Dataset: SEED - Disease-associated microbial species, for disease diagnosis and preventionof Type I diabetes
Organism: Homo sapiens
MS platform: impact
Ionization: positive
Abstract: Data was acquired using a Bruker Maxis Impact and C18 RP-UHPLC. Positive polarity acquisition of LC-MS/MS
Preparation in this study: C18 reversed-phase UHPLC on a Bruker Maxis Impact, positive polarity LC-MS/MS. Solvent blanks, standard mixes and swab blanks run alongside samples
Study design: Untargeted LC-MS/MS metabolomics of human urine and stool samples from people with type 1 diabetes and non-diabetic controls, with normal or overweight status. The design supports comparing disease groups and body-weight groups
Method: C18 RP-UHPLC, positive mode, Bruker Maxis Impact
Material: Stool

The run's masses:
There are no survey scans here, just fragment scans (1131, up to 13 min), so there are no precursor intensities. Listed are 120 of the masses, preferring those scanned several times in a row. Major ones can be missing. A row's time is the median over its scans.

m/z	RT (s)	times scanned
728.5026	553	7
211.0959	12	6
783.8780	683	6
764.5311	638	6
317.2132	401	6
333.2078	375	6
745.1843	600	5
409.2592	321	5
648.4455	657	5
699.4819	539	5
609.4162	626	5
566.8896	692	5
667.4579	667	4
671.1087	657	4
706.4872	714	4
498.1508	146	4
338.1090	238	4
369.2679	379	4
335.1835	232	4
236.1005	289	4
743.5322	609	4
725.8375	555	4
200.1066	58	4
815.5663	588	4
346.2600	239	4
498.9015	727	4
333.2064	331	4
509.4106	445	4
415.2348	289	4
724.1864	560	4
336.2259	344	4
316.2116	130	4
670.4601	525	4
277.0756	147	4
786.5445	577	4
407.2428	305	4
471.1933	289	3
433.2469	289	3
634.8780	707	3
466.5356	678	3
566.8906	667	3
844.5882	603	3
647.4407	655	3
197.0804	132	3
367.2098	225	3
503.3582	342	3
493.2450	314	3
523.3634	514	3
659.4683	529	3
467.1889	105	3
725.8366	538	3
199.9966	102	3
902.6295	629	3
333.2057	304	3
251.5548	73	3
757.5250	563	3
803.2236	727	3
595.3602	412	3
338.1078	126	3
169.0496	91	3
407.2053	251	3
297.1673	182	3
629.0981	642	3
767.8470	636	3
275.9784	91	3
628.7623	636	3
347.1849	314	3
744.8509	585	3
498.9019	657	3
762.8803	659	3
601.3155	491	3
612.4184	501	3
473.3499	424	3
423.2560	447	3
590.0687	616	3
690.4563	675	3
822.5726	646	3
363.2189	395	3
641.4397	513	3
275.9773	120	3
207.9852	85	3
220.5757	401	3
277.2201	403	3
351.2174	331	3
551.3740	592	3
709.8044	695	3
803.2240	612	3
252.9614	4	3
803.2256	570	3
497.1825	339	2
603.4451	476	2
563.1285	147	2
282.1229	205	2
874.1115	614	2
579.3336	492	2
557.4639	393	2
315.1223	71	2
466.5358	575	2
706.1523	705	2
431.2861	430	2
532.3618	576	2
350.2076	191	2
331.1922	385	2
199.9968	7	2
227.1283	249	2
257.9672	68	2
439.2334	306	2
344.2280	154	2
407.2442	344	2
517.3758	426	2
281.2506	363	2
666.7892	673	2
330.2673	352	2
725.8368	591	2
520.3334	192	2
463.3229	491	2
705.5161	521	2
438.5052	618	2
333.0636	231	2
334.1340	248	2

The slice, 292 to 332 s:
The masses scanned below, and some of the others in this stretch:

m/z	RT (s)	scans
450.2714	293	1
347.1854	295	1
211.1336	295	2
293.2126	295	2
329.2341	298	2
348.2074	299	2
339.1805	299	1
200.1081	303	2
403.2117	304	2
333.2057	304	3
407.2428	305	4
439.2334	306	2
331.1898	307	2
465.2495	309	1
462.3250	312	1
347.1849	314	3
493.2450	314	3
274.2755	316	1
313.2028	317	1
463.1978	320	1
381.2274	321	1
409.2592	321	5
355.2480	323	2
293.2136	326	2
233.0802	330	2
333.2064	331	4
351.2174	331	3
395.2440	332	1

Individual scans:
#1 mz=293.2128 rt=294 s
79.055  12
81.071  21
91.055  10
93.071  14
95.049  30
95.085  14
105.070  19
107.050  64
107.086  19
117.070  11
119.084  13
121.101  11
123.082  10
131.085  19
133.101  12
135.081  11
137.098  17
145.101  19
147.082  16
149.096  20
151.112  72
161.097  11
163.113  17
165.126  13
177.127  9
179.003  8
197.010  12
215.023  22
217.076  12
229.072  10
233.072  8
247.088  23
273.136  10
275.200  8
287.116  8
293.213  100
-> Composition C18H29O3+; not identified further. (p = 0.99).
Peak assignments:
- 79.055 C6H7+
- 81.071 C6H9+
- 91.055 C7H7+
- 93.071 C7H9+
- 95.049 C6H7O+
- 95.085 C7H11+
- 105.070 C8H9+
- 107.050 C7H7O+
- 107.086 C8H11+
- 117.070 C9H9+
- 119.084 C9H11+
- 121.101 C9H13+
- 123.082 C8H11O+
- 131.085 C10H11+
- 133.101 C10H13+
- 135.081 C9H11O+
- 137.098 C9H13O+
- 145.101 C11H13+
- 147.082 C10H11O+
- 149.096 C10H13O+
- 151.112 C10H15O+
- 161.097 C11H13O+
- 163.113 C11H15O+
- 165.126 C11H17O+
- 177.127 C12H17O+
- 275.200 C18H27O2+ (loss of H2O)
- 293.213 C18H29O3+ (precursor)

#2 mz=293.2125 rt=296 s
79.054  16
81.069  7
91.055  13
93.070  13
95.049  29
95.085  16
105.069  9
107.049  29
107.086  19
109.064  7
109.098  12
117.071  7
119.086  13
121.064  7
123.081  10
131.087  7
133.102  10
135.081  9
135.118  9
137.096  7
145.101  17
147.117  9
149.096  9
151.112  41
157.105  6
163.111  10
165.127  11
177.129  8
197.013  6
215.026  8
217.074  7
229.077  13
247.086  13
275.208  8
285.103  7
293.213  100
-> Best ion formula, uncertain: C18H29O3+. (p = 0.85).
Peak assignments:
- 79.054 C6H7+
- 81.069 C6H9+
- 91.055 C7H7+
- 93.070 C7H9+
- 95.049 C6H7O+
- 95.085 C7H11+
- 105.069 C8H9+
- 107.049 C7H7O+
- 107.086 C8H11+
- 109.064 C7H9O+
- 117.071 C9H9+
- 119.086 C9H11+
- 121.064 C8H9O+
- 123.081 C8H11O+
- 131.087 C10H11+
- 133.102 C10H13+
- 135.081 C9H11O+
- 135.118 C10H15+
- 137.096 C9H13O+
- 145.101 C11H13+
- 147.117 C11H15+
- 149.096 C10H13O+
- 151.112 C10H15O+
- 163.111 C11H15O+
- 165.127 C11H17O+
- 177.129 C12H17O+
- 293.213 C18H29O3+ (precursor)

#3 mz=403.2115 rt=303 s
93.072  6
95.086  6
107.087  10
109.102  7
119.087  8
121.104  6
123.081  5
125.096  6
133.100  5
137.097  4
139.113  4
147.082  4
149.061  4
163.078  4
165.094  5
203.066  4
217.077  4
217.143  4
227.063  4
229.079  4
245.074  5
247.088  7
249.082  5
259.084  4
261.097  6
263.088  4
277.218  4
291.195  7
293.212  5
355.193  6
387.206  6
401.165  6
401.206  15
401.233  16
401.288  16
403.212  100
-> Low-mass fragments fit 109.102 C8H13+, 107.087 C8H11+, 93.072 C7H9+.

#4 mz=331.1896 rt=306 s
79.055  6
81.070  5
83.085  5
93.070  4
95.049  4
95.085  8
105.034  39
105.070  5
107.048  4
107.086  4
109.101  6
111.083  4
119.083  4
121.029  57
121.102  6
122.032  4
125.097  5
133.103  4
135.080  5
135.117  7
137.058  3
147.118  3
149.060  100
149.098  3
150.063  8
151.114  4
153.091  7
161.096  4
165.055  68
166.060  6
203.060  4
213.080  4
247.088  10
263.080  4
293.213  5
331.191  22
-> Tentative formulas, best first: C20H27O4+ 0.44.

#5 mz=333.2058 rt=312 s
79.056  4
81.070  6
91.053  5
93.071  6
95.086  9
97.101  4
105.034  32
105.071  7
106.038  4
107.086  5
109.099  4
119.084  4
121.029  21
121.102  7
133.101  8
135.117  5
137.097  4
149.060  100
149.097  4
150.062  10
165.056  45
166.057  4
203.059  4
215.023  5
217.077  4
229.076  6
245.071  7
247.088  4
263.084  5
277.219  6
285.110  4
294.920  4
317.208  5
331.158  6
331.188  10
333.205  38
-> Best ion formula, uncertain: C20H29O4+. This scan alone may not settle the call. (p = 0.79).
Peak assignments:
- 79.056 C6H7+
- 81.070 C6H9+
- 91.053 C7H7+
- 93.071 C7H9+
- 95.086 C7H11+
- 97.101 C7H13+
- 105.034 C7H5O+
- 105.071 C8H9+
- 107.086 C8H11+
- 121.029 C7H5O2+
- 121.102 C9H13+
- 133.101 C10H13+
- 135.117 C10H15+
- 149.060 C9H9O2+
- 149.097 C10H13O+
- 165.056 C9H9O3+
- 277.219 C18H29O2+ (loss of C2O2)
- 333.205 C20H29O4+ (precursor)

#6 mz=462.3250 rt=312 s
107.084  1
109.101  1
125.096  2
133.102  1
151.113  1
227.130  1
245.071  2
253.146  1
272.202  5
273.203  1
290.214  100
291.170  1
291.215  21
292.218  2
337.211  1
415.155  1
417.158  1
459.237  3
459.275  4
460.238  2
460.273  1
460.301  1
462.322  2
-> Best ion formula, uncertain: C27H44NO5+. (p = 0.60).
Peak assignments:
- 272.202 C18H26NO+
- 290.214 C18H28NO2+
- 462.322 C27H44NO5+ (precursor)

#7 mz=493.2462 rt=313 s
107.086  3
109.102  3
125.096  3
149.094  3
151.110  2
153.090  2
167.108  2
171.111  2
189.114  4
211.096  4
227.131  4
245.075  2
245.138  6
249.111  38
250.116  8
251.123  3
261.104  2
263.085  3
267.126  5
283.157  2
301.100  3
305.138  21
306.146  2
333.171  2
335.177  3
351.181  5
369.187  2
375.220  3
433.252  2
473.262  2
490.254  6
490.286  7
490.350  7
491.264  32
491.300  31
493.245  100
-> Best ion formula, uncertain: C24H38NaO9+. This scan alone may not settle the call.

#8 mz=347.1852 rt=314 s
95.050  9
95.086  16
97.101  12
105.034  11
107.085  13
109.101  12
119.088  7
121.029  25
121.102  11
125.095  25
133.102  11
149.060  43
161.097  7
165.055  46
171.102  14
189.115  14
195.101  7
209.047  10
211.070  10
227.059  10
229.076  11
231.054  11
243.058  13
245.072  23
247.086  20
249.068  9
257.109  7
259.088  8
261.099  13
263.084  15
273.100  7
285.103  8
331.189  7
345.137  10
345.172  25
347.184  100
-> Composition C20H27O5+; not identified further. (p = 0.95).
Peak assignments:
- 95.050 C6H7O+
- 95.086 C7H11+
- 97.101 C7H13+
- 105.034 C7H5O+
- 107.085 C8H11+
- 109.101 C8H13+
- 121.029 C7H5O2+
- 121.102 C9H13+
- 125.095 C8H13O+
- 133.102 C10H13+
- 149.060 C9H9O2+
- 161.097 C11H13O+
- 165.055 C9H9O3+
- 171.102 C9H15O3+
- 189.115 C9H17O4+
- 195.101 C11H15O3+
- 209.047 C10H9O5+
- 347.184 C20H27O5+ (precursor)

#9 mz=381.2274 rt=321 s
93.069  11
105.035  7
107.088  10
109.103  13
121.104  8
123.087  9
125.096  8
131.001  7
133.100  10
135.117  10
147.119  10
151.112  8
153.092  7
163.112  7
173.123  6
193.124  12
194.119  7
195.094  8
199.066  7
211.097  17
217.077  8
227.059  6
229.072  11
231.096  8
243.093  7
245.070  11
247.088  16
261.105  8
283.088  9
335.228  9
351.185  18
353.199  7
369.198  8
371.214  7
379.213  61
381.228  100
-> Precursor loses C2H4 to 353.199. Low-mass fragments fit 109.103 C8H13+.

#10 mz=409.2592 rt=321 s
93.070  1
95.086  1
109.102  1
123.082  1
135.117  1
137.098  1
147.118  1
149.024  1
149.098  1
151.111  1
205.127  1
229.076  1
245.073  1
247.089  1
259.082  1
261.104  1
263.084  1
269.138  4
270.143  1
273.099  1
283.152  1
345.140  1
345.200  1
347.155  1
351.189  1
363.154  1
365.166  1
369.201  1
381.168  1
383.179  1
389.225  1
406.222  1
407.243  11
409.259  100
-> Low-mass fragments fit 137.098 C9H13O+, 123.082 C8H11O+, 109.102 C8H13+.

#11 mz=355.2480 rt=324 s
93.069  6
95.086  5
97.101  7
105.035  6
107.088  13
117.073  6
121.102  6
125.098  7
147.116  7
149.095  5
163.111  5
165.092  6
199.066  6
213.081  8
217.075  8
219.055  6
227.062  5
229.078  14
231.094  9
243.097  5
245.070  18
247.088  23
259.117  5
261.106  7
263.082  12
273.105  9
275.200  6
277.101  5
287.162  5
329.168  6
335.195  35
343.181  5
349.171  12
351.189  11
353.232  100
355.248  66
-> Best ion formula, uncertain: C20H35O5+. This scan alone may not settle the call.

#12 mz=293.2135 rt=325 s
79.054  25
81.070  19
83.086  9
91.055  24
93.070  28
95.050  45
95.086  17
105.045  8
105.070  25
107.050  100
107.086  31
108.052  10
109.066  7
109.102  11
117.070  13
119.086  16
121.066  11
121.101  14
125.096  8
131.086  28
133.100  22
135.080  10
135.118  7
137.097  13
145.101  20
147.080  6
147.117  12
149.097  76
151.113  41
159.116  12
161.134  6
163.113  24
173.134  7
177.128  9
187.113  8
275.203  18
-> Composition C18H29O3+; not identified further. (p = 1.00).
Peak assignments:
- 79.054 C6H7+
- 81.070 C6H9+
- 83.086 C6H11+
- 91.055 C7H7+
- 93.070 C7H9+
- 95.050 C6H7O+
- 95.086 C7H11+
- 105.070 C8H9+
- 107.050 C7H7O+
- 107.086 C8H11+
- 109.066 C7H9O+
- 109.102 C8H13+
- 117.070 C9H9+
- 119.086 C9H11+
- 121.066 C8H9O+
- 121.101 C9H13+
- 125.096 C8H13O+
- 131.086 C10H11+
- 133.100 C10H13+
- 135.080 C9H11O+
- 135.118 C10H15+
- 137.097 C9H13O+
- 145.101 C11H13+
- 147.080 C10H11O+
- 147.117 C11H15+
- 149.097 C10H13O+
- 151.113 C10H15O+
- 159.116 C12H15+
- 161.134 C12H17+
- 163.113 C11H15O+
- 173.134 C13H17+
- 177.128 C12H17O+
- 275.203 C18H27O2+ (loss of H2O)

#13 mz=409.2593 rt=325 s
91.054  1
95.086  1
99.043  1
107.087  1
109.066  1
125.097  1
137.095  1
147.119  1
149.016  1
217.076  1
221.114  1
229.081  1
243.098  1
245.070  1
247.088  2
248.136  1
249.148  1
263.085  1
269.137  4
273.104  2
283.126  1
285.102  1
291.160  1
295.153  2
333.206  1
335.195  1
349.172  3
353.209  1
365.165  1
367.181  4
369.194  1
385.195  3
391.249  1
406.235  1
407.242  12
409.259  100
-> Low-mass fragments fit 107.087 C8H11+, 95.086 C7H11+.

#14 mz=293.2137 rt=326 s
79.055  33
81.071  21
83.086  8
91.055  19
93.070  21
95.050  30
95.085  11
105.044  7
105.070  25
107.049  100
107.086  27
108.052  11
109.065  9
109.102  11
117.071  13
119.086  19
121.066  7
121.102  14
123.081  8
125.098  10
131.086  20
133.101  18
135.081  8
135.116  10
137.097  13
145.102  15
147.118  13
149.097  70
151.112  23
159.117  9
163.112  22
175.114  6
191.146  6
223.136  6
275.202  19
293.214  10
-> Composition C18H29O3+; not identified further. (p = 1.00).
Peak assignments:
- 79.055 C6H7+
- 81.071 C6H9+
- 83.086 C6H11+
- 91.055 C7H7+
- 93.070 C7H9+
- 95.050 C6H7O+
- 95.085 C7H11+
- 105.070 C8H9+
- 107.049 C7H7O+
- 107.086 C8H11+
- 109.065 C7H9O+
- 109.102 C8H13+
- 117.071 C9H9+
- 119.086 C9H11+
- 121.066 C8H9O+
- 121.102 C9H13+
- 123.081 C8H11O+
- 125.098 C8H13O+
- 131.086 C10H11+
- 133.101 C10H13+
- 135.081 C9H11O+
- 135.116 C10H15+
- 137.097 C9H13O+
- 145.102 C11H13+
- 147.118 C11H15+
- 149.097 C10H13O+
- 151.112 C10H15O+
- 159.117 C12H15+
- 163.112 C11H15O+
- 223.136 C13H19O3+ (loss of C5H10)
- 275.202 C18H27O2+ (loss of H2O)
- 293.214 C18H29O3+ (precursor)

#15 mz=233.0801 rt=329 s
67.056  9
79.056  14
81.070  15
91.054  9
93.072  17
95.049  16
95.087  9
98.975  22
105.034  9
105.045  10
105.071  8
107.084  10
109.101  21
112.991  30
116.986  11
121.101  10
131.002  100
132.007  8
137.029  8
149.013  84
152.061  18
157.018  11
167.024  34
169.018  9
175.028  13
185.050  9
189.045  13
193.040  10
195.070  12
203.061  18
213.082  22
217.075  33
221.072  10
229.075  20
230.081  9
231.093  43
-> Best ion formula, uncertain: C11H14NaO4+. Another ion of the same compound would help confirm this. Much of the strong signal is not assigned to this ion.

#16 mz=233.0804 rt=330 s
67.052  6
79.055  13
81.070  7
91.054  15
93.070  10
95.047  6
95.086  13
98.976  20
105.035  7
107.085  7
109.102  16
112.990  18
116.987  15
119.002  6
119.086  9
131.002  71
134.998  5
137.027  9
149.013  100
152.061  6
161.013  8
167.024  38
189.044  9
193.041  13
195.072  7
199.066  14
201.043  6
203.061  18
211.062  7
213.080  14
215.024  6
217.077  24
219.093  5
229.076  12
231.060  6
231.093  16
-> Best ion formula, uncertain: C11H14NaO4+. Another ion of the same compound would help confirm this. Much of the strong signal is not assigned to this ion.

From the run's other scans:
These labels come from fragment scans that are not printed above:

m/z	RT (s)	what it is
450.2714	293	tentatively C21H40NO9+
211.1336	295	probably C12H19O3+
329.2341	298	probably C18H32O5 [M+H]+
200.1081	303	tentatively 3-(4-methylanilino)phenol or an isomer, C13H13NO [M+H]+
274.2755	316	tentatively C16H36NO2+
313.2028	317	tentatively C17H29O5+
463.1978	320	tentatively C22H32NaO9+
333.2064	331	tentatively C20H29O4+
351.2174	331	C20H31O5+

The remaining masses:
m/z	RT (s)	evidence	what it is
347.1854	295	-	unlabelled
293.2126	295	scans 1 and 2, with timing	probably [M+H-2H2O]+ of the molecule that gives 329.2341 (C18H32O5)
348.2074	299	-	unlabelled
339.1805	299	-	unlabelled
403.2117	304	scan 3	unlabelled
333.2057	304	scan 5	tentatively C20H29O4+
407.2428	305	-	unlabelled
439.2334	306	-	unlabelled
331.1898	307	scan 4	unlabelled
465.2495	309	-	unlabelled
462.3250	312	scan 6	tentatively C27H44NO5+
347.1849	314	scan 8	C20H27O5+
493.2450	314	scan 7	tentatively C24H38NaO9+
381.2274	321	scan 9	unlabelled
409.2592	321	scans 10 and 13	unlabelled
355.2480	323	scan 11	tentatively C20H35O5+
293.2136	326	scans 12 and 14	C18H29O3+
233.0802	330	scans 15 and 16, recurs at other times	tentatively C11H14NaO4+ (the spectrum may be mixed) (perhaps background, or a peak's tail)
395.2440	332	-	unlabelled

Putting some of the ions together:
- At 298 s, 2 masses probably come from one molecule, C18H32O5: 329.2341 [M+H]+ and 293.2126 [M+H-2H2O]+.